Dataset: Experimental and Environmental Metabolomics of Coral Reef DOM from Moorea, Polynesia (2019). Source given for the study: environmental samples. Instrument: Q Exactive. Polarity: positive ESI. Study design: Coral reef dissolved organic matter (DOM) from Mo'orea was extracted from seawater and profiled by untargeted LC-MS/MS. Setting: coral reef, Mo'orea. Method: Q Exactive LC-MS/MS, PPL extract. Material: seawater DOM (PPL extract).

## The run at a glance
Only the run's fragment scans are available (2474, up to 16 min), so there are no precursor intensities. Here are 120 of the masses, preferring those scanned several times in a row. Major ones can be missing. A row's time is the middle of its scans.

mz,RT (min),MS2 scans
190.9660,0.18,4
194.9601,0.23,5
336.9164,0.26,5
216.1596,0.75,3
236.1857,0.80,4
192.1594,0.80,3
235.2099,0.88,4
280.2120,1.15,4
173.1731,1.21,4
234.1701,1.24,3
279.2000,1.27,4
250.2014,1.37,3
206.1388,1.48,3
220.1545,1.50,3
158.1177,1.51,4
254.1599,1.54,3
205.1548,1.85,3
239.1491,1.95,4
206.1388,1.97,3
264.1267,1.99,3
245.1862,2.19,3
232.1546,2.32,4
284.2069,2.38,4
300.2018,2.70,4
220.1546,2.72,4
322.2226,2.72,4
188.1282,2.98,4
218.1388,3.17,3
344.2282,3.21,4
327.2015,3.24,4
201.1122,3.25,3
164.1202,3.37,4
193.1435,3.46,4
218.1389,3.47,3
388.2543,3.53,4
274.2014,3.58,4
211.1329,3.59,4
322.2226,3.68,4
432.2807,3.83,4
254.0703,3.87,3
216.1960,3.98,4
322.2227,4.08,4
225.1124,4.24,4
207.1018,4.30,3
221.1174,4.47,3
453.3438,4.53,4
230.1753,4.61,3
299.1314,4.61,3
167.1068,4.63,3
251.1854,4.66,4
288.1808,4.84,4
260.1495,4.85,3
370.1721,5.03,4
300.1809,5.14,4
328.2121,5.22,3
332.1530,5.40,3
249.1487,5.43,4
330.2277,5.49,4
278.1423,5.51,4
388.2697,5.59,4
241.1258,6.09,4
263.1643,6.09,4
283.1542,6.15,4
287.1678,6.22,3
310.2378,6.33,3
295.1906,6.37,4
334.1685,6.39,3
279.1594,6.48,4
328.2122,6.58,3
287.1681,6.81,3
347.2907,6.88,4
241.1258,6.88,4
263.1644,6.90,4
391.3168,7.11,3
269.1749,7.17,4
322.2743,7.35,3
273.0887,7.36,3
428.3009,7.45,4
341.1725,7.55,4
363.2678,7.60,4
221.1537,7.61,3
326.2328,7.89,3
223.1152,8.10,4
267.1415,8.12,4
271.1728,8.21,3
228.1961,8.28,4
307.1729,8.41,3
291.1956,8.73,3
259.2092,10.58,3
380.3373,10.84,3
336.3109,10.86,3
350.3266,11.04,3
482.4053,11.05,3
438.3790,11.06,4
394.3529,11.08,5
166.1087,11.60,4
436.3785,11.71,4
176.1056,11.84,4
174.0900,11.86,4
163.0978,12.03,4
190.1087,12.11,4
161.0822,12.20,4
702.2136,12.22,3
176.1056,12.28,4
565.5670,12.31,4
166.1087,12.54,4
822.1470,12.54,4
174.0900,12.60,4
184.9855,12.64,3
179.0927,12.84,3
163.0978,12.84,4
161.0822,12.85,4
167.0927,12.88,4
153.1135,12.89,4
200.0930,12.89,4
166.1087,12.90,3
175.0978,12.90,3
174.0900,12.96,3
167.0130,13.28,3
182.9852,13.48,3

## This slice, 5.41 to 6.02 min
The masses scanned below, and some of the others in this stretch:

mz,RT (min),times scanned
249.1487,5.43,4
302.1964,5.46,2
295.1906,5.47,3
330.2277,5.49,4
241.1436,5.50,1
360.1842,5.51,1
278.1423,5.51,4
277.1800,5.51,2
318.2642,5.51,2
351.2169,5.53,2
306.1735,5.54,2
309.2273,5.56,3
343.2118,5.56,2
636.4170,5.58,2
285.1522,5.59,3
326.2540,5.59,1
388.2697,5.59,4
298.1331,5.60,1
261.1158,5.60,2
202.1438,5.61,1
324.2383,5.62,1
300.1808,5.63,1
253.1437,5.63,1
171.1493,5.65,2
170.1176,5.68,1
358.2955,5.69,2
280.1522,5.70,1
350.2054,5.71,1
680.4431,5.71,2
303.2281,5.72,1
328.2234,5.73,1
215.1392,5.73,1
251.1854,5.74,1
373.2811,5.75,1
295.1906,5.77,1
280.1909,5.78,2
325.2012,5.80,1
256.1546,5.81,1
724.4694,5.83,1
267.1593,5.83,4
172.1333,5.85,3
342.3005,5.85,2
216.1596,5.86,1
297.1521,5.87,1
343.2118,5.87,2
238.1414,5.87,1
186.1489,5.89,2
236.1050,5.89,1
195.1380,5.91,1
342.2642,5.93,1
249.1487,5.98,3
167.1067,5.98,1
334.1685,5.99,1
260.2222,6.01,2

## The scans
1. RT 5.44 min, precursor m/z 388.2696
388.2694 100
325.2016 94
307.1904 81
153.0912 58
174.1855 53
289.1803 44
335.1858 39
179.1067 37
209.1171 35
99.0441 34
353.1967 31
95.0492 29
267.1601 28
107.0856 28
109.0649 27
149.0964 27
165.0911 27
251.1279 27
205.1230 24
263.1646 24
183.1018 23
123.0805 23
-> Tentative composition C20H38NO6+. Estimated probability 0.72.
Peaks: 95.0492 = C6H7O+; 99.0441 = C5H7O2+; 107.0856 = C8H11+; 109.0649 = C7H9O+; 123.0805 = C8H11O+; 149.0964 = C10H13O+; 153.0912 = C9H13O2+; 165.0911 = C10H13O2+; 174.1855 = C10H24NO+; 179.1067 = C11H15O2+; 183.1018 = C10H15O3+; 205.1230 = C13H17O2+; 209.1171 = C12H17O3+; 289.1803 = C18H25O3+; 307.1904 = C18H27O4+; 325.2016 = C18H29O5+; 388.2694 = precursor

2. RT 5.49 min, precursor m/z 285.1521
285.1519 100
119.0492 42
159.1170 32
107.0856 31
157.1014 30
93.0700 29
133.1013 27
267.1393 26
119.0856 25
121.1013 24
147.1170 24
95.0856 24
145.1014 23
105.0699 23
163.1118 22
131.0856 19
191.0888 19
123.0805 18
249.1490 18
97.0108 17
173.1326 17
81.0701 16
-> The ion is C15H25O3S+. A better scan would help confirm this. Estimated probability 0.96.
Peaks: 81.0701 = C6H9+; 93.0700 = C7H9+; 95.0856 = C7H11+; 97.0108 = C5H5S+; 105.0699 = C8H9+; 107.0856 = C8H11+; 119.0492 = C8H7O+; 119.0856 = C9H11+; 121.1013 = C9H13+; 123.0805 = C8H11O+; 131.0856 = C10H11+; 133.1013 = C10H13+; 145.1014 = C11H13+; 147.1170 = C11H15+; 157.1014 = C12H13+; 159.1170 = C12H15+; 163.1118 = C11H15O+; 173.1326 = C13H17+; 191.0888 = C12H15S+; 249.1490 = C15H21O3+; 285.1519 = precursor

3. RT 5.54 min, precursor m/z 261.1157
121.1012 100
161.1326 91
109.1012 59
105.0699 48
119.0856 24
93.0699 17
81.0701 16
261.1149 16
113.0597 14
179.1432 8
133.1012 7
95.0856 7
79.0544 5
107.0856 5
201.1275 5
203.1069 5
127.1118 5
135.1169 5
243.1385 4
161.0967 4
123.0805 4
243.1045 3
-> Ion C12H21O4S+, likely [M+H]+ of C12H20O4S; structure open. Estimated probability 0.72.
Peaks: 79.0544 = C6H7+; 81.0701 = C6H9+; 93.0699 = C7H9+; 95.0856 = C7H11+; 105.0699 = C8H9+; 107.0856 = C8H11+; 109.1012 = C8H13+; 113.0597 = C6H9O2+; 119.0856 = C9H11+; 121.1012 = C9H13+; 127.1118 = C8H15O+; 133.1012 = C10H13+; 135.1169 = C10H15+; 161.1326 = C12H17+; 179.1432 = C12H19O+ (H2O3S lost); 261.1149 = precursor

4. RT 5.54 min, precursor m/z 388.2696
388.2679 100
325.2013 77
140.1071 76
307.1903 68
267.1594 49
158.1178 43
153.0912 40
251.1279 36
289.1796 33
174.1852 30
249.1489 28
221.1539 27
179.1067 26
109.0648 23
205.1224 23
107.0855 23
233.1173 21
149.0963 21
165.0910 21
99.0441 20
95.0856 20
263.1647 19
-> Tentative composition C20H38NO6+. Estimated probability 0.76.
Peaks: 95.0856 = C7H11+; 99.0441 = C5H7O2+; 107.0855 = C8H11+; 109.0648 = C7H9O+; 149.0963 = C10H13O+; 153.0912 = C9H13O2+; 158.1178 = C8H16NO2+; 165.0910 = C10H13O2+; 174.1852 = C10H24NO+; 179.1067 = C11H15O2+; 205.1224 = C13H17O2+; 289.1796 = C18H25O3+; 307.1903 = C18H27O4+; 325.2013 = C18H29O5+; 388.2679 = precursor

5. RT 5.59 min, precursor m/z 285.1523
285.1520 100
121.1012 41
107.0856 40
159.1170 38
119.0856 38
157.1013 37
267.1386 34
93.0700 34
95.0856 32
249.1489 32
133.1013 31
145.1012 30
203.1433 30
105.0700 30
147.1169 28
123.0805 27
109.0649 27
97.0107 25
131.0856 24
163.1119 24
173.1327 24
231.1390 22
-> Tentative composition C15H25O3S+. Estimated probability 0.71.
Peaks: 93.0700 = C7H9+; 95.0856 = C7H11+; 97.0107 = C5H5S+; 105.0700 = C8H9+; 107.0856 = C8H11+; 109.0649 = C7H9O+; 119.0856 = C9H11+; 121.1012 = C9H13+; 123.0805 = C8H11O+; 131.0856 = C10H11+; 133.1013 = C10H13+; 145.1012 = C11H13+; 147.1169 = C11H15+; 157.1013 = C12H13+; 159.1170 = C12H15+; 163.1119 = C11H15O+; 173.1327 = C13H17+; 203.1433 = C14H19O+; 231.1390 = C15H19O2+; 249.1489 = C15H21O3+; 285.1520 = precursor
Ranked candidates for C15H24O3S [M+H]+: CC(=CCC1C(C)=CCS1(=O)=O)CCC1OC1(C)C, p=0.10; CC1=CCS(=O)(=O)C1C(O)C1=C(C)CCCC1(C)C, p=0.05; CC(=CCC1C(C)=CCS1(=O)=O)CCC(=O)C(C)C, p=0.04; something else, p=0.81

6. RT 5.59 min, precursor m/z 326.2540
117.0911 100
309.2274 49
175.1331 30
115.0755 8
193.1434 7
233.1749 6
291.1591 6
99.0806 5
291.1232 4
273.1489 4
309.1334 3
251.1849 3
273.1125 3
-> [M+NH4]+ of C15H32O6; a weak lead is PPG (5), CC(O)COC(C)COC(C)COC(C)COC(C)CO or something close to it. Estimated probability 0.55. Class: Organooxygen compounds.
Peaks: 99.0806 = C6H11O+; 115.0755 = C6H11O2+; 117.0911 = C6H13O2+; 175.1331 = C9H19O3+; 193.1434 = C9H21O4+; 233.1749 = C12H25O4+; 309.2274 = C15H33O6+ (NH3 lost)
Ranked candidates for C15H32O6 [M+NH4]+: PPG (5), CC(O)COC(C)COC(C)COC(C)COC(C)CO, p=0.32; OCCCOCCCOCCCOCCCOCCCO, p=0.22; CC(O)COCC(C)OCC(C)OCC(C)OCC(C)O (in silico), p=0.06; CC(O)COC(C)COCC(C)OCC(C)OCC(C)O, p=0.04; CC(O)COCC(C)OC(C)COCC(C)OC(C)CO, p=0.03; something else, p=0.33

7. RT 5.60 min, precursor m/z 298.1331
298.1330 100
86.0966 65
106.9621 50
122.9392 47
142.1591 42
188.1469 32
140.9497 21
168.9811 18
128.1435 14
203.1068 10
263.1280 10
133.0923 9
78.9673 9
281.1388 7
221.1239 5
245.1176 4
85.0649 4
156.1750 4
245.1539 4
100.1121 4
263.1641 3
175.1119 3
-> Small ions: 156.1750 C10H22N+, 142.1591 C9H20N+, 128.1435 C8H18N+, 100.1121 C6H14N+, 86.0966 C5H12N+, 85.0649 C5H9O+. Commonly read as 86.0966 (leucine or isoleucine immonium), though other structures fit.

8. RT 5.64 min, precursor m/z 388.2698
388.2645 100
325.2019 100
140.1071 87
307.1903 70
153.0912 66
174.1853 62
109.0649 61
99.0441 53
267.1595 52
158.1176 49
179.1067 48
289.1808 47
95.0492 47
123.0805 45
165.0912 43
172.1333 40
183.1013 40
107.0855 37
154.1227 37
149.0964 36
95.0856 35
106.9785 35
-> Formula candidates: C20H38NO6+, score 0.83. If C20H38NO6+: fragment formulas: 325.2019 C18H29O5+, 307.1903 C18H27O4+, 289.1808 C18H25O3+, 183.1013 C10H15O3+, 179.1067 C11H15O2+, 174.1853 C10H24NO+, 172.1333 C9H18NO2+, 165.0912 C10H13O2+, 158.1176 C8H16NO2+, 154.1227 C9H16NO+, 153.0912 C9H13O2+, 149.0964 C10H13O+, 123.0805 C8H11O+, 109.0649 C7H9O+, 107.0855 C8H11+, 99.0441 C5H7O2+, 95.0856 C7H11+, 95.0492 C6H7O+.

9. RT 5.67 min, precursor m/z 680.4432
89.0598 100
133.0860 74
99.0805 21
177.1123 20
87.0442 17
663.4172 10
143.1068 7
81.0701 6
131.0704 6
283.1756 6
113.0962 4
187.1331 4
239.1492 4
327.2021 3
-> [M+NH4]+ of C30H62O15; a weak lead is OCCOCCOCCOCCOCCOCCOCCCCOCCOCCOCCOCCOCCOCCOCCO or something close to it. Estimated probability 0.52. Class: Organooxygen compounds.
Peaks: 81.0701 = C6H9+; 87.0442 = C4H7O2+; 89.0598 = C4H9O2+; 99.0805 = C6H11O+; 113.0962 = C7H13O+; 131.0704 = C6H11O3+; 133.0860 = C6H13O3+; 143.1068 = C8H15O2+; 177.1123 = C8H17O4+; 283.1756 = C12H27O7+; 663.4172 = C30H63O15+ (NH3 lost)

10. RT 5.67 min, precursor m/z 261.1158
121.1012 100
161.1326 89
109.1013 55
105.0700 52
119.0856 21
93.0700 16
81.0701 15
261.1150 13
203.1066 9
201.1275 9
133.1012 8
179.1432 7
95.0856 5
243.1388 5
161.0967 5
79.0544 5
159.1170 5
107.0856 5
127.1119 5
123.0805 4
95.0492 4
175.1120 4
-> Ion C12H21O4S+, likely [M+H]+ of C12H20O4S; structure open. Estimated probability 0.72.
Peaks: 79.0544 = C6H7+; 81.0701 = C6H9+; 93.0700 = C7H9+; 95.0856 = C7H11+; 105.0700 = C8H9+; 107.0856 = C8H11+; 109.1013 = C8H13+; 119.0856 = C9H11+; 121.1012 = C9H13+; 123.0805 = C8H11O+; 127.1119 = C8H15O+; 133.1012 = C10H13+; 159.1170 = C12H15+; 161.0967 = C11H13O+; 161.1326 = C12H17+; 179.1432 = C12H19O+ (H2O3S lost); 261.1150 = precursor

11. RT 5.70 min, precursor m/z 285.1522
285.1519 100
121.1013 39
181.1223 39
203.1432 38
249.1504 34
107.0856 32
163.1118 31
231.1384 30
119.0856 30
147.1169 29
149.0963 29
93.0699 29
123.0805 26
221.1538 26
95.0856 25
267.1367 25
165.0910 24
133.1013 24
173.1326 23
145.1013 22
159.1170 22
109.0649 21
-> Tentative composition C15H25O3S+. A better scan would help confirm this. Estimated probability 0.74.
Peaks: 93.0699 = C7H9+; 95.0856 = C7H11+; 107.0856 = C8H11+; 109.0649 = C7H9O+; 119.0856 = C9H11+; 121.1013 = C9H13+; 123.0805 = C8H11O+; 133.1013 = C10H13+; 145.1013 = C11H13+; 147.1169 = C11H15+; 149.0963 = C10H13O+; 159.1170 = C12H15+; 163.1118 = C11H15O+; 165.0910 = C10H13O2+; 173.1326 = C13H17+; 181.1223 = C11H17O2+; 203.1432 = C14H19O+; 221.1538 = C14H21O2+ (CH4OS lost); 231.1384 = C15H19O2+; 285.1519 = precursor

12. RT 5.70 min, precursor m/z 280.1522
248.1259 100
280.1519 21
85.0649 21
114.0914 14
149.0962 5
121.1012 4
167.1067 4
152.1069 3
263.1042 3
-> Tentative composition C13H23NNaO4+. Another ion of the same compound would help confirm this. Estimated probability 0.89.
Peaks: 85.0649 = C5H9O+; 114.0914 = C6H12NO+; 121.1012 = C9H13+; 149.0962 = C10H13O+; 248.1259 = C12H19NNaO3+ (CH4O lost); 280.1519 = precursor

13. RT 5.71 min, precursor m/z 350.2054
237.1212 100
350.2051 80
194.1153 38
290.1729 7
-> Tentative composition C16H29N3NaO4+. Estimated probability 0.69.
Peaks: 194.1153 = C9H17NNaO2+; 237.1212 = C10H18N2NaO3+; 290.1729 = C15H25NNaO3+ (CH4N2O lost); 350.2051 = precursor
Ranked candidates for C16H29N3O4 [M+Na]+: CC1NC(=O)NC1CCCCCC(=O)NCCCCCC(=O)O, p=0.15; CCC(C)C(NC(=O)CCCCCC1NC(=O)NC1C)C(=O)O (in silico), p=0.04; something else, p=0.81

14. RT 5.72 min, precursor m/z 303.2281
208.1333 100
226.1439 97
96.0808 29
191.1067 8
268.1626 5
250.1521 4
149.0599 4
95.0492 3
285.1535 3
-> Tentative composition C15H31N2O4+. Estimated probability 0.54.
Peaks: 96.0808 = C6H10N+; 208.1333 = C12H18NO2+; 226.1439 = C12H20NO3+

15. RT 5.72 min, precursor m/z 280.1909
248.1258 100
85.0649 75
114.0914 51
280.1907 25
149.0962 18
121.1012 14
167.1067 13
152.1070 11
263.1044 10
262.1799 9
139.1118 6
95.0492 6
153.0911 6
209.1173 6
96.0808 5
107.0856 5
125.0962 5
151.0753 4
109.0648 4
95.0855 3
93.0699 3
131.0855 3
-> The ion is C16H26NO3+. Estimated probability 0.99.
Peaks: 85.0649 = C5H9O+; 95.0492 = C6H7O+; 96.0808 = C6H10N+; 107.0856 = C8H11+; 114.0914 = C6H12NO+; 121.1012 = C9H13+; 125.0962 = C8H13O+; 139.1118 = C9H15O+; 149.0962 = C10H13O+; 152.1070 = C9H14NO+; 153.0911 = C9H13O2+; 167.1067 = C10H15O2+; 209.1173 = C12H17O3+ (C4H9N lost); 262.1799 = C16H24NO2+ (H2O lost); 280.1907 = precursor

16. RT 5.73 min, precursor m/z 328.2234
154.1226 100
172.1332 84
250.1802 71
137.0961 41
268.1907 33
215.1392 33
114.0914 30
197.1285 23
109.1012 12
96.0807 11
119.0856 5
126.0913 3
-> Tentative composition C16H30N3O4+. Estimated probability 0.83.
Peaks: 96.0807 = C6H10N+; 109.1012 = C8H13+; 114.0914 = C6H12NO+; 119.0856 = C9H11+; 137.0961 = C9H13O+; 154.1226 = C9H16NO+; 172.1332 = C9H18NO2+; 197.1285 = C10H17N2O2+; 215.1392 = C10H19N2O3+; 250.1802 = C15H24NO2+ (CH6N2O2 lost); 268.1907 = C15H26NO3+ (CH4N2O lost)

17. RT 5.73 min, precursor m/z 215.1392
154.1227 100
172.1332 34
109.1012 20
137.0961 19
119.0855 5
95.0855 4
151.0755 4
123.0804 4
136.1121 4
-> The ion is C10H19N2O3+. Estimated probability 1.00.
Peaks: 95.0855 = C7H11+; 109.1012 = C8H13+; 119.0855 = C9H11+; 123.0804 = C8H11O+ (C2H8N2O2 lost); 137.0961 = C9H13O+ (CH6N2O2 lost); 151.0755 = C9H11O2+; 154.1227 = C9H16NO+ (CH3NO2 lost); 172.1332 = C9H18NO2+ (HNCO lost)

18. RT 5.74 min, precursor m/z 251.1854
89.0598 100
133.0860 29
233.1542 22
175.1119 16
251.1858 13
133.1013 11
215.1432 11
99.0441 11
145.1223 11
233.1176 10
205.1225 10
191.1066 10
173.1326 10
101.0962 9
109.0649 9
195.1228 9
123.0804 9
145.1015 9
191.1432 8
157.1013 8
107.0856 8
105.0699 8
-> [M+H]+ of C12H26O5; a weak lead is Tetraethyleneglycol monobutyl ether, CCCCOCCOCCOCCOCCO or something close to it. Estimated probability 0.55. Class: Organooxygen compounds.
Peaks: 89.0598 = C4H9O2+; 99.0441 = C5H7O2+; 101.0962 = C6H13O+; 105.0699 = C8H9+; 107.0856 = C8H11+; 109.0649 = C7H9O+; 123.0804 = C8H11O+; 133.0860 = C6H13O3+; 133.1013 = C10H13+; 145.1223 = C8H17O2+; 195.1228 = C8H19O5+ (C4H8 lost); 251.1858 = precursor
Ranked candidates for C12H26O5 [M+H]+: Tetraethyleneglycol monobutyl ether, CCCCOCCOCCOCCOCCO, p=0.35; something else, p=0.65

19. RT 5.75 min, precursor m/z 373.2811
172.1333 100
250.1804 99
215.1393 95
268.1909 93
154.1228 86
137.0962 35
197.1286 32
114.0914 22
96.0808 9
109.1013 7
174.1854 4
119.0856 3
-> Tentative composition C18H37N4O4+. Estimated probability 0.57.
Peaks: 96.0808 = C6H10N+; 109.1013 = C8H13+; 114.0914 = C6H12NO+; 137.0962 = C9H13O+; 154.1228 = C9H16NO+; 172.1333 = C9H18NO2+; 197.1286 = C10H17N2O2+; 215.1393 = C10H19N2O3+; 250.1804 = C15H24NO2+; 268.1909 = C15H26NO3+

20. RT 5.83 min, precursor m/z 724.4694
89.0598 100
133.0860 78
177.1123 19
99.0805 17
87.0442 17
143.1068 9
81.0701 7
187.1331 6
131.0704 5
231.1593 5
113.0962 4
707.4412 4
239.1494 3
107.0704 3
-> Tentative composition C32H70NO16+. Estimated probability 0.59.
Peaks: 81.0701 = C6H9+; 87.0442 = C4H7O2+; 89.0598 = C4H9O2+; 99.0805 = C6H11O+; 113.0962 = C7H13O+; 131.0704 = C6H11O3+; 133.0860 = C6H13O3+; 143.1068 = C8H15O2+; 177.1123 = C8H17O4+; 187.1331 = C10H19O3+; 231.1593 = C12H23O4+
Ranked candidates for C32H66O16 [M+NH4]+: OCCOCCOCCOCCOCCOCCOCCOCCCCOCCOCCOCCOCCOCCOCCOCCO (in silico), p=0.11; CCOCCOCCOCCOCCOCCOCCOCCOCCOCCOCCOCCOCCOCCOCCOCCO, p=0.04; something else, p=0.85

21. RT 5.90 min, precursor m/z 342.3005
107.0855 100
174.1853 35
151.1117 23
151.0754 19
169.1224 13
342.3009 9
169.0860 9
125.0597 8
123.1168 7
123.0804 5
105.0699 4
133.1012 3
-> Formula candidates: C20H40NO3+, score 0.89. The first would be C20H39NO3 as [M+H]+. If C20H40NO3+: fragments: 174.1853 C10H24NO+, 169.1224 C10H17O2+, 169.0860 C9H13O3+, 151.1117 C10H15O+, 151.0754 C9H11O2+, 125.0597 C7H9O2+, 123.1168 C9H15+, 123.0804 C8H11O+, 107.0855 C8H11+.

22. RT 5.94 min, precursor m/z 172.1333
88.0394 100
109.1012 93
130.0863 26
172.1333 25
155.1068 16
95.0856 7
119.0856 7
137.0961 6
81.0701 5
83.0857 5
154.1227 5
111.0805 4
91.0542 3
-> The ion is C9H18NO2+. Estimated probability 0.99.
Peaks: 81.0701 = C6H9+ (C3H9NO2 lost); 83.0857 = C6H11+ (C3H7NO2 lost); 88.0394 = C3H6NO2+ (C6H12 lost); 95.0856 = C7H11+ (C2H7NO2 lost); 109.1012 = C8H13+ (CH5NO2 lost); 119.0856 = C9H11+ (2 H2O + NH3 lost); 130.0863 = C6H12NO2+ (C3H6 lost); 137.0961 = C9H13O+ (H2O + NH3 lost); 154.1227 = C9H16NO+ (H2O lost); 155.1068 = C9H15O2+ (NH3 lost); 172.1333 = precursor

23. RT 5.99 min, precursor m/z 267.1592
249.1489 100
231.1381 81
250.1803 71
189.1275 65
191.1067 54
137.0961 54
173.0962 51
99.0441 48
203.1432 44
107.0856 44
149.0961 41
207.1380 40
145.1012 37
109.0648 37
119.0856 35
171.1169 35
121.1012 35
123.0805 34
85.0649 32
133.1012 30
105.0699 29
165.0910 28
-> The ion is C15H23O4+. Estimated probability 1.00.
Peaks: 85.0649 = C5H9O+; 99.0441 = C5H7O2+; 105.0699 = C8H9+; 107.0856 = C8H11+; 109.0648 = C7H9O+; 119.0856 = C9H11+; 121.1012 = C9H13+; 123.0805 = C8H11O+; 133.1012 = C10H13+; 137.0961 = C9H13O+; 145.1012 = C11H13+; 149.0961 = C10H13O+; 165.0910 = C10H13O2+; 171.1169 = C13H15+; 173.0962 = C12H13O+; 189.1275 = C13H17O+ (C2H6O3 lost); 191.1067 = C12H15O2+ (C3H8O2 lost); 203.1432 = C14H19O+ (CH2O2 + H2O lost); 207.1380 = C13H19O2+ (C2H4O2 lost); 231.1381 = C15H19O2+ (2 H2O lost); 249.1489 = C15H21O3+ (H2O lost)
Ranked candidates: Dihydroartemisinin, CC1CCC2C(C)C(O)OC3OC4(C)CCC1C32OO4 as [M+H-H2O]+, p=0.05; CC1=COC2OC3(C)CCC4C(C)CCC1C24OO3 as [M+H]+, p=0.05; something else, p=0.90

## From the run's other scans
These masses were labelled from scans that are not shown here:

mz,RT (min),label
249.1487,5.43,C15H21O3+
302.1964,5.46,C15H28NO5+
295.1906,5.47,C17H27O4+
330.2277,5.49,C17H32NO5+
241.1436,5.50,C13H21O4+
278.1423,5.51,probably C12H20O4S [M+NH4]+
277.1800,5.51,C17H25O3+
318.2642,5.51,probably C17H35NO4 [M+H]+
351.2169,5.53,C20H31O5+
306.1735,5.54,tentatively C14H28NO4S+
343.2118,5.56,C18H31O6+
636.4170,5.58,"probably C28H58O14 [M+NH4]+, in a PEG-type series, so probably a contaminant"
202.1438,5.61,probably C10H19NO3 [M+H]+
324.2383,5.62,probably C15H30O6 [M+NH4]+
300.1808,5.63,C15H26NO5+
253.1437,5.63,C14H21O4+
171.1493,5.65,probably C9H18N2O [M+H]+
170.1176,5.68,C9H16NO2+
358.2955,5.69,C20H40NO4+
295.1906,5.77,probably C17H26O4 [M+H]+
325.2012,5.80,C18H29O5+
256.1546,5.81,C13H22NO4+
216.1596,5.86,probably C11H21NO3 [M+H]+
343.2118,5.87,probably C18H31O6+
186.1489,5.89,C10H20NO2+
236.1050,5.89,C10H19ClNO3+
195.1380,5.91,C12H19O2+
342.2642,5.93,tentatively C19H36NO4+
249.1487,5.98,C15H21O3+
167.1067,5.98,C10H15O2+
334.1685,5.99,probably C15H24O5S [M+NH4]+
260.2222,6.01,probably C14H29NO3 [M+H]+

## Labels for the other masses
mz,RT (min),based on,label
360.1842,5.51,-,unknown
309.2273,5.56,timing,"probably [M+H]+ of the molecule that gives 326.2540 (tentatively PPG (5) or an isomer), usually a lab contaminant"
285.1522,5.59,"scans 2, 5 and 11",probably C15H25O3S+
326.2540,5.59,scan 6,"tentatively PPG (5) or an isomer, C15H32O6 [M+NH4]+, usually a lab contaminant"
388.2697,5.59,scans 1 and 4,tentatively C20H38NO6+
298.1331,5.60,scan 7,unknown
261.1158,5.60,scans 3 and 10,probably C12H20O4S [M+H]+
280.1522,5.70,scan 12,tentatively C13H23NNaO4+
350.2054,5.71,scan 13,tentatively C16H29N3NaO4+
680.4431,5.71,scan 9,"tentatively OCCOCCOCCOCCOCCOCCOCCCCOCCOCCOCCOCCOCCOCCOCCO or an isomer, C30H62O15 [M+NH4]+, usually a lab contaminant"
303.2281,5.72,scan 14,tentatively C15H31N2O4+
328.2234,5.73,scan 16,tentatively C16H30N3O4+
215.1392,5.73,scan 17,C10H19N2O3+
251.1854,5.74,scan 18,"tentatively Tetraethyleneglycol monobutyl ether or an isomer, C12H26O5 [M+H]+, usually a lab contaminant"
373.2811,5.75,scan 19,tentatively C18H37N4O4+
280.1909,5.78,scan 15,C16H26NO3+
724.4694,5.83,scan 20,"tentatively C32H70NO16+, in a PEG-type series, so probably a contaminant"
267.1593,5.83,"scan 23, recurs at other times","C15H23O4+ (perhaps background, or a peak's tail)"
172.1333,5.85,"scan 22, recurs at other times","C9H18NO2+ (perhaps background, or a peak's tail)"
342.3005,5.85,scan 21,unknown
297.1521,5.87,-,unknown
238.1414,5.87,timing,probably [M+Na]+ of the molecule that gives 216.1596 (C11H21NO3)

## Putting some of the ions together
- At 5.59 min, 2 masses probably come from one molecule, tentatively PPG (5) or an isomer (C15H32O6), usually a lab contaminant: 326.2540 [M+NH4]+ and 309.2273 [M+H]+.
- At 5.86 min, 2 masses probably come from one molecule, C11H21NO3: 216.1596 [M+H]+ and 238.1414 [M+Na]+.